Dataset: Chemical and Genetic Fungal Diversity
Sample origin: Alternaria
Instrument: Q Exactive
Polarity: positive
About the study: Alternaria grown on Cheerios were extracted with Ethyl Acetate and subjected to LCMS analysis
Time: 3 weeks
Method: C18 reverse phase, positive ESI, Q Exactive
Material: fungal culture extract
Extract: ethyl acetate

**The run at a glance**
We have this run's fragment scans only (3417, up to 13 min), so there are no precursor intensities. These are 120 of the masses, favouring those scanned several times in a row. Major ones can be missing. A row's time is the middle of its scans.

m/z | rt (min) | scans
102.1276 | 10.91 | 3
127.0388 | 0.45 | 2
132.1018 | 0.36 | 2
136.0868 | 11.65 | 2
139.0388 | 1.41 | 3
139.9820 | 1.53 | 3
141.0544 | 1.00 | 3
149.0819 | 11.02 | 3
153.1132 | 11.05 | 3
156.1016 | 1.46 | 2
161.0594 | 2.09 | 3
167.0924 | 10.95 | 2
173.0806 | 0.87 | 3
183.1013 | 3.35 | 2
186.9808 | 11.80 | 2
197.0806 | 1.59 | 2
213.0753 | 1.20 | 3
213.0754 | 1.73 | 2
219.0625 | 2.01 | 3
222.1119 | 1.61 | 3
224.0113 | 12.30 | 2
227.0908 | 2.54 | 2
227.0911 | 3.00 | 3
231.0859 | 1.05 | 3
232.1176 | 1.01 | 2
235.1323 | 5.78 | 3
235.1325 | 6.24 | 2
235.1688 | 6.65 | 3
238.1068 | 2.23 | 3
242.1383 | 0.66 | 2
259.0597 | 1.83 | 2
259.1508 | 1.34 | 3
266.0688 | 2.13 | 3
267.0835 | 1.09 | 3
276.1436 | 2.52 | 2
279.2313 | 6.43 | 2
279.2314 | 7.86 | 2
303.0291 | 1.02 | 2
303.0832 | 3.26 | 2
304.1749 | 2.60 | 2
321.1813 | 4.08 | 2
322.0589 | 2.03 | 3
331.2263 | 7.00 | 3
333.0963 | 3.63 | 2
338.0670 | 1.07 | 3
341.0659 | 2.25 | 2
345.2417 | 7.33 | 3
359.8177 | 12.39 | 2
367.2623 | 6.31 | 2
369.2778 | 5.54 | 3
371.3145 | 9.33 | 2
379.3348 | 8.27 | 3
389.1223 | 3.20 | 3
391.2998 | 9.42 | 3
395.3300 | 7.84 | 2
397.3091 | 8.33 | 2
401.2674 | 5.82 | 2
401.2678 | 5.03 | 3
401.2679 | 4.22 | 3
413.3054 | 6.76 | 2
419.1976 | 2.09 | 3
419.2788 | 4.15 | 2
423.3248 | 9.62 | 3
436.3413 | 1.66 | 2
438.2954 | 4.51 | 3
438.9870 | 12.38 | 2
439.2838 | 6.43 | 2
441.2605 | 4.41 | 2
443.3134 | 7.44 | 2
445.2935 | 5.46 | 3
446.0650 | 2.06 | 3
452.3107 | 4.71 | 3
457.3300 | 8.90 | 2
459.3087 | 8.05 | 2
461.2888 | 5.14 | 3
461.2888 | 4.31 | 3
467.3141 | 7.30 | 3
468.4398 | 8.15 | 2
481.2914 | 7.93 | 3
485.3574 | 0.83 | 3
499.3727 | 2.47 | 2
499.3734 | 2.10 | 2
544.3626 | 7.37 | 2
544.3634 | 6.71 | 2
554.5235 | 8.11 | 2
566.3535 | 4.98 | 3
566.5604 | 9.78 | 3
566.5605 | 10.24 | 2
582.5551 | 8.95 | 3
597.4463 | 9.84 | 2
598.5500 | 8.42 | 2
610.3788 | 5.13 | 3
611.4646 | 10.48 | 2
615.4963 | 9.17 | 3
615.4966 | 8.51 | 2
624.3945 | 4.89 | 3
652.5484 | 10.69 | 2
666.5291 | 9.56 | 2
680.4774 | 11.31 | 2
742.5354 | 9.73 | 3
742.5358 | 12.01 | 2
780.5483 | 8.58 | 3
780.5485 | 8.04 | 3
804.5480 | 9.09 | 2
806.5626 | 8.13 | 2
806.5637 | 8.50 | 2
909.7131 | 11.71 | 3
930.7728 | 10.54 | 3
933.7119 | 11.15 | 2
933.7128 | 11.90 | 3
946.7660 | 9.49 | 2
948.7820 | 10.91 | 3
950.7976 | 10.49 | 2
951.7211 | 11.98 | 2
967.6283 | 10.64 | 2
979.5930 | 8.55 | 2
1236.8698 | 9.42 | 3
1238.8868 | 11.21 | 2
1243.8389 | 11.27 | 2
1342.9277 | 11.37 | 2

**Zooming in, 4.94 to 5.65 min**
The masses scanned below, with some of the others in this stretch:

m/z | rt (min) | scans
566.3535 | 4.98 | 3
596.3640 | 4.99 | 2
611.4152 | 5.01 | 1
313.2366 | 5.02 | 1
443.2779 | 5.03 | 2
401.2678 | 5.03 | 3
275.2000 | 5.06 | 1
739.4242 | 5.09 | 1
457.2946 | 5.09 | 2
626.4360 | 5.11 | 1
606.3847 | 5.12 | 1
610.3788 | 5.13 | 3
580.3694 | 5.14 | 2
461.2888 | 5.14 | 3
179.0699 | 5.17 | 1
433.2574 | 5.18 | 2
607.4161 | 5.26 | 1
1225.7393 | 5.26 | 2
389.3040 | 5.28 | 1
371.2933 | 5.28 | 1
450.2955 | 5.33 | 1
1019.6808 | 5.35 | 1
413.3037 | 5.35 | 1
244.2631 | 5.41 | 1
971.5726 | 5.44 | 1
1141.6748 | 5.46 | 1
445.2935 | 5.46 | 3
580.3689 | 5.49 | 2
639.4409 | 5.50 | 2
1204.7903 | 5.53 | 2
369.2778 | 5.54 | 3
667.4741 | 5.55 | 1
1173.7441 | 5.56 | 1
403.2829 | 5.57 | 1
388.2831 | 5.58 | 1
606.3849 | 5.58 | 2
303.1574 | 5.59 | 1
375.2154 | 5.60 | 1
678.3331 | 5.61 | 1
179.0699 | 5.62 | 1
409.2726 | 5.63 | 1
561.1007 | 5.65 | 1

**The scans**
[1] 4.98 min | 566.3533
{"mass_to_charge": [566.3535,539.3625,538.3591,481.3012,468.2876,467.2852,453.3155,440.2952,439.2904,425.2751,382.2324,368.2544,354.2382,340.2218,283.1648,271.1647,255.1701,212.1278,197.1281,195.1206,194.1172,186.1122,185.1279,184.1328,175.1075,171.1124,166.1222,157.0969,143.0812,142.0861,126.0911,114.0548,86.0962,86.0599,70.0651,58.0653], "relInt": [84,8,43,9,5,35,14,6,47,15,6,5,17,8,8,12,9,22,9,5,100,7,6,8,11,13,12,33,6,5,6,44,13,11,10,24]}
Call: The ion is C28H48N5O7+. Estimated probability 1.00. Likely class: Peptidomimetics.
Assigned peaks:
58.0653 C3H8N+
70.0651 C4H8N+
86.0599 C4H8NO+
86.0962 C5H12N+
114.0548 C5H8NO2+
126.0911 C7H12NO+
142.0861 C7H12NO2+
143.0812 C6H11N2O2+
157.0969 C7H13N2O2+
166.1222 C10H16NO+
171.1124 C8H15N2O2+
175.1075 C7H15N2O3+
184.1328 C10H18NO2+
185.1279 C9H17N2O2+
186.1122 C9H16NO3+
194.1172 C11H16NO2+
197.1281 C10H17N2O2+
212.1278 C11H18NO3+
255.1701 C13H23N2O3+
271.1647 C13H23N2O4+
283.1648 C14H23N2O4+
340.2218 C17H30N3O4+
354.2382 C18H32N3O4+
368.2544 C19H34N3O4+
382.2324 C19H32N3O5+
425.2751 C21H37N4O5+
439.2904 C22H39N4O5+
467.2852 C23H39N4O6+ (loss of C5H9NO)
481.3012 C24H41N4O6+ (loss of C4H7NO)
538.3591 C27H48N5O6+ (loss of CO)
566.3535 C28H48N5O7+ (precursor)

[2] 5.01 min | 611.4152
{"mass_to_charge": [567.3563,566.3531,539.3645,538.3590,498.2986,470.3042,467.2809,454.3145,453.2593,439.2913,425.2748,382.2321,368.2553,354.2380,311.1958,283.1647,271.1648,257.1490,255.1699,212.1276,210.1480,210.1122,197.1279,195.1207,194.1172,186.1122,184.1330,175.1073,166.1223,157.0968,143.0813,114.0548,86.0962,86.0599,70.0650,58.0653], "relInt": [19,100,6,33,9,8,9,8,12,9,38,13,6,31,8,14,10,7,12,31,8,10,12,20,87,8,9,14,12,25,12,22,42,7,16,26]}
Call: Low-mass fragments fit 166.1223 C10H16NO+, 157.0968 C7H13N2O2+, 143.0813 C6H11N2O2+, 114.0548 C5H8NO2+, 86.0962 C5H12N+, 86.0599 C4H8NO+, 70.0650 C4H8N+, 58.0653 C3H8N+. Commonly read as 86.0962 (leucine or isoleucine immonium), 70.0650 (proline immonium), though other structures fit. Formula: undetermined. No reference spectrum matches.

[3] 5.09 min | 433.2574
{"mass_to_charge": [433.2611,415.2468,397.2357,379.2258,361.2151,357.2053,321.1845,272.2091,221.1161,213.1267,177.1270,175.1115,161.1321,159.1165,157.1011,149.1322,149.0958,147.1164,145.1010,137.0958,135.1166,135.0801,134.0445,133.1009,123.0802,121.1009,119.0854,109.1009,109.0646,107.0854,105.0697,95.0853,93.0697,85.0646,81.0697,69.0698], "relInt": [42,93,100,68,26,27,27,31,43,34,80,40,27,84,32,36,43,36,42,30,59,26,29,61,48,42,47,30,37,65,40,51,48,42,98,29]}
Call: The ion is C25H37O6+. Estimated probability 1.00.
Assigned peaks:
69.0698 C5H9+
81.0697 C6H9+
85.0646 C5H9O+
93.0697 C7H9+
95.0853 C7H11+
105.0697 C8H9+
107.0854 C8H11+
109.0646 C7H9O+
109.1009 C8H13+
119.0854 C9H11+
123.0802 C8H11O+
133.1009 C10H13+
135.0801 C9H11O+
135.1166 C10H15+
137.0958 C9H13O+
145.1010 C11H13+
147.1164 C11H15+
149.0958 C10H13O+
149.1322 C11H17+
157.1011 C12H13+
159.1165 C12H15+
161.1321 C12H17+
175.1115 C12H15O+
177.1270 C12H17O+
213.1267 C15H17O+
221.1161 C13H17O3+
321.1845 C22H25O2+
357.2053 C22H29O4+ (loss of C3H8O2)
361.2151 C25H29O2+
379.2258 C25H31O3+ (loss of 3 H2O)
397.2357 C25H33O4+ (loss of 2 H2O)
415.2468 C25H35O5+ (loss of H2O)
433.2611 C25H37O6+ (precursor)

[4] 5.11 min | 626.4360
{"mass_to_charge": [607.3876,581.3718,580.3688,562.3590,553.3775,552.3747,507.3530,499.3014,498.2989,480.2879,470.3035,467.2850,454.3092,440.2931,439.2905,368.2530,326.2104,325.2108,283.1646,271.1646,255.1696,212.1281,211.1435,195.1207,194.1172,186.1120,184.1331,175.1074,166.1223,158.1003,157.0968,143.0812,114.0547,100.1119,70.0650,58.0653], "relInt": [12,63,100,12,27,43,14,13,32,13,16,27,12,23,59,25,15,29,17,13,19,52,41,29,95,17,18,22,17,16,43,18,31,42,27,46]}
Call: Low-mass fragments fit 166.1223 C10H16NO+, 157.0968 C7H13N2O2+, 143.0812 C6H11N2O2+, 114.0547 C5H8NO2+, 100.1119 C6H14N+, 70.0650 C4H8N+, 58.0653 C3H8N+. Commonly read as 70.0650 (proline immonium), though other structures fit. Formula: undetermined. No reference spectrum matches.

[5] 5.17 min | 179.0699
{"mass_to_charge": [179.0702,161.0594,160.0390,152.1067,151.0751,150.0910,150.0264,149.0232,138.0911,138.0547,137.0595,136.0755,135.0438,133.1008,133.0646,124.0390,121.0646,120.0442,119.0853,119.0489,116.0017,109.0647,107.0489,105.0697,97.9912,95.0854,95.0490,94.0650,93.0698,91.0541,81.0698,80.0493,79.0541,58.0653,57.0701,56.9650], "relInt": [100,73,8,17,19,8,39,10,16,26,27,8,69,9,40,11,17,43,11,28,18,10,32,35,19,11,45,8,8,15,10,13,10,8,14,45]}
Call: Likely formula C10H10O3 ([M+H]+, ion C10H11O3+). Estimated probability 0.87.
Assigned peaks:
79.0541 C6H7+
81.0698 C6H9+ (loss of C4H2O3)
91.0541 C7H7+ (loss of C3H4O3)
93.0698 C7H9+ (loss of C3H2O3)
95.0490 C6H7O+ (loss of C4H4O2)
95.0854 C7H11+ (loss of C3O3)
105.0697 C8H9+ (loss of C2H2O3)
107.0489 C7H7O+ (loss of C3H4O2)
109.0647 C7H9O+ (loss of C3H2O2)
119.0489 C8H7O+ (loss of C2H4O2)
121.0646 C8H9O+ (loss of C2H2O2)
133.0646 C9H9O+ (loss of CH2O2)
135.0438 C8H7O2+ (loss of C2H4O)
137.0595 C8H9O2+ (loss of C2H2O)
149.0232 C8H5O3+ (loss of C2H6)
151.0751 C9H11O2+ (loss of CO)
161.0594 C10H9O2+ (loss of H2O)
179.0702 C10H11O3+ (precursor)

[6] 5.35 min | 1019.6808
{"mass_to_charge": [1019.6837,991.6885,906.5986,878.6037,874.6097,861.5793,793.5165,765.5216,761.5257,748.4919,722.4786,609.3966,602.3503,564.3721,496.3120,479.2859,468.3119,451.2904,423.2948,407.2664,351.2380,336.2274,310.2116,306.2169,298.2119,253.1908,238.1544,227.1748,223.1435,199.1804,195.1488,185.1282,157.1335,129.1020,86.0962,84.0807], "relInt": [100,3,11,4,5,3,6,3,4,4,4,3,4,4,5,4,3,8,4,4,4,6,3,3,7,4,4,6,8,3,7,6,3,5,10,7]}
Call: Precursor loses CO to 991.6885. Low-mass fragments fit 157.1335 C8H17N2O+, 129.1020 C6H13N2O+, 86.0962 C5H12N+, 84.0807 C5H10N+. Commonly read as 86.0962 (leucine or isoleucine immonium), 84.0807 (lysine or pipecolate immonium), though other structures fit. Formula: undetermined. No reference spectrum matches.

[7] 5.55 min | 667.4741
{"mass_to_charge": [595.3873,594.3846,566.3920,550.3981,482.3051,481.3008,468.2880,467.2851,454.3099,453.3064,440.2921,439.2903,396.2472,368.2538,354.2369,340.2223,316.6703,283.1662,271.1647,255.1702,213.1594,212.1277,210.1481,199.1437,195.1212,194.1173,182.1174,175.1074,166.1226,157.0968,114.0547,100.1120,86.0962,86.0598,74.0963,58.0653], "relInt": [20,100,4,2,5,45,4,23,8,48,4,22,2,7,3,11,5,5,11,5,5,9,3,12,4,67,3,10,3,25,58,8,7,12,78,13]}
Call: Ion formula probably C34H63N6O7+. Estimated probability 0.51.
Assigned peaks:
58.0653 C3H8N+
74.0963 C4H12N+
86.0598 C4H8NO+
86.0962 C5H12N+
100.1120 C6H14N+
114.0547 C5H8NO2+
157.0968 C7H13N2O2+
175.1074 C7H15N2O3+
194.1173 C11H16NO2+
199.1437 C10H19N2O2+
212.1277 C11H18NO3+
213.1594 C11H21N2O2+
255.1702 C13H23N2O3+
271.1647 C13H23N2O4+
283.1662 C15H19N6+
340.2223 C17H30N3O4+
368.2538 C19H34N3O4+
439.2903 C22H39N4O5+
453.3064 C23H41N4O5+
467.2851 C23H39N4O6+
481.3008 C24H41N4O6+
594.3846 C30H52N5O7+ (loss of C4H11N)

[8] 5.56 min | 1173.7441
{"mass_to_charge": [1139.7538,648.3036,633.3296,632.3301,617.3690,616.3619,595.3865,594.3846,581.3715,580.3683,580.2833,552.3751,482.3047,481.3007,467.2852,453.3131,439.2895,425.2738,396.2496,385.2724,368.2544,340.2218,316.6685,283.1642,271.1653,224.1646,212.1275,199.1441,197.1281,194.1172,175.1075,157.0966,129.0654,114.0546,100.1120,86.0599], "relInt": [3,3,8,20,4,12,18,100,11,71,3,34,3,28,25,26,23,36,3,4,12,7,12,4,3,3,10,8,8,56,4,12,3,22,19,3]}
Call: Low-mass fragments fit 157.0966 C7H13N2O2+, 114.0546 C5H8NO2+, 100.1120 C6H14N+. Formula: undetermined. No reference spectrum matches.

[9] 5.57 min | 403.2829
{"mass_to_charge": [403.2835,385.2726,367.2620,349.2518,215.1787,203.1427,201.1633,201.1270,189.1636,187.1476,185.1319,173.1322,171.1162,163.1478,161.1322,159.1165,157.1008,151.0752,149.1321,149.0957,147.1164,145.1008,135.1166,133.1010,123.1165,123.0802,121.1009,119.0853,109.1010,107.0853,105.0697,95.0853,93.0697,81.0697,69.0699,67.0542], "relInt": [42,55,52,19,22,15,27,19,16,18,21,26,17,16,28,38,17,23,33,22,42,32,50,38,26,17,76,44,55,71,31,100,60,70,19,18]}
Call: [M+H]+ of C25H38O4; best candidate, uncertain: terpestacin, CC1=CCC2(C)C(=O)C(O)=C(C(C)CO)C2CC=C(C)C(O)CCC(C)=CCC1. Estimated probability 0.51.
Assigned peaks:
67.0542 C5H7+
69.0699 C5H9+
81.0697 C6H9+
93.0697 C7H9+
95.0853 C7H11+
105.0697 C8H9+
107.0853 C8H11+
109.1010 C8H13+
119.0853 C9H11+
123.0802 C8H11O+
123.1165 C9H15+
133.1010 C10H13+
135.1166 C10H15+
145.1008 C11H13+
147.1164 C11H15+
149.0957 C10H13O+
149.1321 C11H17+
151.0752 C9H11O2+
157.1008 C12H13+
159.1165 C12H15+
161.1322 C12H17+
163.1478 C12H19+
171.1162 C13H15+
173.1322 C13H17+
185.1319 C14H17+
187.1476 C14H19+
189.1636 C14H21+
201.1270 C14H17O+
201.1633 C15H21+
203.1427 C14H19O+
215.1787 C16H23+
349.2518 C25H33O+ (loss of 3 H2O)
367.2620 C25H35O2+ (loss of 2 H2O)
385.2726 C25H37O3+ (loss of H2O)
403.2835 C25H39O4+ (precursor)
Chance of each structure for C25H38O4 [M+H]+:
0.51 terpestacin, CC1=CCC2(C)C(=O)C(O)=C(C(C)CO)C2CC=C(C)C(O)CCC(C)=CCC1
0.49 not listed

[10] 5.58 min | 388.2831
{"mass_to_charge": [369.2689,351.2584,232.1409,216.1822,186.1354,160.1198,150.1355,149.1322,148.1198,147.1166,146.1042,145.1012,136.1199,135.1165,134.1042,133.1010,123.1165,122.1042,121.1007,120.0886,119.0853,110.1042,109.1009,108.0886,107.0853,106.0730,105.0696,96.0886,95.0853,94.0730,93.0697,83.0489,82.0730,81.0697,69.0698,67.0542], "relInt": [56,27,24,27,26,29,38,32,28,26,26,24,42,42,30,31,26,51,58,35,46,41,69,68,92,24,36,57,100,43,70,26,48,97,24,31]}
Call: Ion formula probably C24H38NO3+. This ion alone may not settle the call.

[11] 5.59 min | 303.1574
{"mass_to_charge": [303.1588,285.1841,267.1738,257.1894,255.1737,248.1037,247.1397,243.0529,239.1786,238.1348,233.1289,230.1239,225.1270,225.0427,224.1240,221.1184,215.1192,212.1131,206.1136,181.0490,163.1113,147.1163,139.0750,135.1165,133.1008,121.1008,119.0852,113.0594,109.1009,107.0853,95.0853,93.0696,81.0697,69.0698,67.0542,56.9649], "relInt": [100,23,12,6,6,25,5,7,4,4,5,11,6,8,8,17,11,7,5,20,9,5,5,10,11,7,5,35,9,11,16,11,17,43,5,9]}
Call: Likely formula C18H22O4 ([M+H]+, ion C18H23O4+). A better scan would help confirm this. Estimated probability 0.78.
Assigned peaks:
67.0542 C5H7+
69.0698 C5H9+
81.0697 C6H9+
93.0696 C7H9+
95.0853 C7H11+
107.0853 C8H11+
109.1009 C8H13+
113.0594 C6H9O2+
119.0852 C9H11+
133.1008 C10H13+
135.1165 C10H15+
139.0750 C8H11O2+
147.1163 C11H15+
163.1113 C11H15O+
181.0490 C9H9O4+
225.1270 C16H17O+ (loss of C2H6O3)
238.1348 C17H18O+•
248.1037 C14H16O4+•
303.1588 C18H23O4+ (precursor)
Chance of each structure for C18H22O4 [M+H]+:
0.14 prosolanapyrone III, CC=CC=CCCCCC=Cc1cc(OC)c(C=O)c(=O)o1
0.13 Solanapyrone A, COc1cc(C2C(C)C=CC3CCCCC32)oc(=O)c1C=O
0.04 C=C1CCC(=C(C)C)CC1CC1=C(O)C(=O)C(OC)=CC1=O
0.69 not listed

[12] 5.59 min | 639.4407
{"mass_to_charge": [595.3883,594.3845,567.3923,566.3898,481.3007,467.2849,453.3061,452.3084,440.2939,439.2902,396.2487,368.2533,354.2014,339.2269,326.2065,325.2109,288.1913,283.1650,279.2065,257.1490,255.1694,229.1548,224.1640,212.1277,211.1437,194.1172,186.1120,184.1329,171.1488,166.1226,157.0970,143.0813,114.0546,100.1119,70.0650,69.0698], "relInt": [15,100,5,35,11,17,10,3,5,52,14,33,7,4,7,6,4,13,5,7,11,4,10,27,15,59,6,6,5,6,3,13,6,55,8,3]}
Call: Precursor loses C2H7N to 594.3845. Low-mass fragments fit 166.1226 C10H16NO+, 143.0813 C6H11N2O2+, 114.0546 C5H8NO2+, 100.1119 C6H14N+, 70.0650 C4H8N+. Formula candidates: C32H59N6O7+ 0.09. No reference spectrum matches.

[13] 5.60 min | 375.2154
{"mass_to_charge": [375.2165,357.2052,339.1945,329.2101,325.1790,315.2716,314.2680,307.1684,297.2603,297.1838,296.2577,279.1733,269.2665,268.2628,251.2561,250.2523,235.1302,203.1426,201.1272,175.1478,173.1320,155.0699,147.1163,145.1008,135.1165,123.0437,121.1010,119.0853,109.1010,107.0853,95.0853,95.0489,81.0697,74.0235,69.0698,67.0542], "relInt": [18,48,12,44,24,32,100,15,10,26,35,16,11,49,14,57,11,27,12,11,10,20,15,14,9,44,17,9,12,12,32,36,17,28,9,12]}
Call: Likely formula C22H30O5 ([M+H]+, ion C22H31O5+). Estimated probability 0.92. Likely class: Prenol lipids.
Assigned peaks:
67.0542 C5H7+
69.0698 C5H9+
81.0697 C6H9+
95.0489 C6H7O+
95.0853 C7H11+
107.0853 C8H11+
109.1010 C8H13+
119.0853 C9H11+
123.0437 C7H7O2+
135.1165 C10H15+
145.1008 C11H13+
147.1163 C11H15+
155.0699 C8H11O3+
173.1320 C13H17+
175.1478 C13H19+
201.1272 C14H17O+
203.1426 C14H19O+
279.1733 C20H23O+
297.1838 C20H25O2+ (loss of C2H6O3)
307.1684 C21H23O2+
325.1790 C21H25O3+
329.2101 C21H29O3+ (loss of CH2O2)
339.1945 C22H27O3+ (loss of 2 H2O)
357.2052 C22H29O4+ (loss of H2O)
375.2165 C22H31O5+ (precursor)

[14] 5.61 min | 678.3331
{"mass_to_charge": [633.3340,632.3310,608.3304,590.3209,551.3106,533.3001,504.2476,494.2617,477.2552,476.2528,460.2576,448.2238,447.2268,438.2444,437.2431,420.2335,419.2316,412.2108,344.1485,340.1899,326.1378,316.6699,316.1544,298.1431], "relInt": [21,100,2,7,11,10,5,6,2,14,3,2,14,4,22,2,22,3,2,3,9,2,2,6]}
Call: Formula candidates: C35H49N3NaO9+ 0.50. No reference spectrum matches.

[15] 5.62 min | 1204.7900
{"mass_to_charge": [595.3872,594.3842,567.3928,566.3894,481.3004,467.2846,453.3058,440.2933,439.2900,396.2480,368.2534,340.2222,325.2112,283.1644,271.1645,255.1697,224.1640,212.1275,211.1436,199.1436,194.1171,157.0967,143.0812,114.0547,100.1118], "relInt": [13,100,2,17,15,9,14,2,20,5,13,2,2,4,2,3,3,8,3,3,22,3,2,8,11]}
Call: Ion formula probably C60H106N11O14+. This ion alone may not settle the call. Much of the strong signal is not assigned to this ion.

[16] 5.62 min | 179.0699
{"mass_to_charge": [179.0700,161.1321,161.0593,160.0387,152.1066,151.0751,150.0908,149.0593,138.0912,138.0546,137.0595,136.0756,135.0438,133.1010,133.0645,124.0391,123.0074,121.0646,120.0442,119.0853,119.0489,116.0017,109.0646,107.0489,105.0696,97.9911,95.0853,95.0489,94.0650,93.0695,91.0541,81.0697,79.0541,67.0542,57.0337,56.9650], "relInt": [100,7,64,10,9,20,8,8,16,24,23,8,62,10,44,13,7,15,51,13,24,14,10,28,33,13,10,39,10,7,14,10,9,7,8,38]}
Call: Likely formula C10H10O3 ([M+H]+, ion C10H11O3+). Estimated probability 0.87.
Assigned peaks:
57.0337 C3H5O+
67.0542 C5H7+
79.0541 C6H7+
81.0697 C6H9+ (loss of C4H2O3)
91.0541 C7H7+ (loss of C3H4O3)
93.0695 C7H9+ (loss of C3H2O3)
95.0489 C6H7O+ (loss of C4H4O2)
95.0853 C7H11+ (loss of C3O3)
105.0696 C8H9+ (loss of C2H2O3)
107.0489 C7H7O+ (loss of C3H4O2)
109.0646 C7H9O+ (loss of C3H2O2)
119.0489 C8H7O+ (loss of C2H4O2)
121.0646 C8H9O+ (loss of C2H2O2)
133.0645 C9H9O+ (loss of CH2O2)
135.0438 C8H7O2+ (loss of C2H4O)
137.0595 C8H9O2+ (loss of C2H2O)
149.0593 C9H9O2+ (loss of CH2O)
151.0751 C9H11O2+ (loss of CO)
161.0593 C10H9O2+ (loss of H2O)
179.0700 C10H11O3+ (precursor)

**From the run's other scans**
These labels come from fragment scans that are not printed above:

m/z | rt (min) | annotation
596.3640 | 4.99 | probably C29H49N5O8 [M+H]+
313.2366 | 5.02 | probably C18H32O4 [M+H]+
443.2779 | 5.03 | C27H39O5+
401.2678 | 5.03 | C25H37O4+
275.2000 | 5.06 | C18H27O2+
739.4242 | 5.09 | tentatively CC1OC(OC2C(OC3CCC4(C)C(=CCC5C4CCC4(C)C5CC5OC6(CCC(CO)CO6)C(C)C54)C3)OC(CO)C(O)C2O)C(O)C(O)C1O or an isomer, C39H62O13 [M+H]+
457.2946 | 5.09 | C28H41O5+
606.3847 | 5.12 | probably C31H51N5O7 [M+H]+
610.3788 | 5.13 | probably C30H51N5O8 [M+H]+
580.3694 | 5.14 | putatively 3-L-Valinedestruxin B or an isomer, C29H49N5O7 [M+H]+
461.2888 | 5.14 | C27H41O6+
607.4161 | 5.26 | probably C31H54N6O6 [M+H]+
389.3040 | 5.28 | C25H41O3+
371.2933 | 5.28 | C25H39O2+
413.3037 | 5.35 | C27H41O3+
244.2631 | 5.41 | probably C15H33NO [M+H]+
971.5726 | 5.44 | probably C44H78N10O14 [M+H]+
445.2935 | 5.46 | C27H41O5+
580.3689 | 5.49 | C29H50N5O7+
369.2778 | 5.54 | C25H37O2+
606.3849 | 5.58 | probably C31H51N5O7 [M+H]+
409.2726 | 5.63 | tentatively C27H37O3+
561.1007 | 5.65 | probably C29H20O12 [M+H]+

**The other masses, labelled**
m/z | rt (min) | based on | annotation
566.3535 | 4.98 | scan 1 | C28H48N5O7+
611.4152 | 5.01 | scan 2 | not assigned
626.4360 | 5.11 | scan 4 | not assigned
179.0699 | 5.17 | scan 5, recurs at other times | probably C10H10O3 [M+H]+ (perhaps background, or a peak's tail)
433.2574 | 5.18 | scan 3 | C25H37O6+
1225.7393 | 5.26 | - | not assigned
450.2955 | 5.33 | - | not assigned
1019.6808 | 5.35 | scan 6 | not assigned
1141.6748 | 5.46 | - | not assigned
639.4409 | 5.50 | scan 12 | not assigned
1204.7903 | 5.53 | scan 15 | tentatively C60H106N11O14+ (the spectrum may be mixed)
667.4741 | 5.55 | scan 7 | tentatively C34H63N6O7+
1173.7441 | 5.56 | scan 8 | not assigned
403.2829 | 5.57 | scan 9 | tentatively terpestacin, C25H38O4 [M+H]+
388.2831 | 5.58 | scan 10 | tentatively C24H38NO3+
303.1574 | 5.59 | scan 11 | probably C18H22O4 [M+H]+
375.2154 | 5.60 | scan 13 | probably C22H30O5 [M+H]+
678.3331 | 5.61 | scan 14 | not assigned
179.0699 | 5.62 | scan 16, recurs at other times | probably C10H10O3 [M+H]+ (perhaps background, or a peak's tail)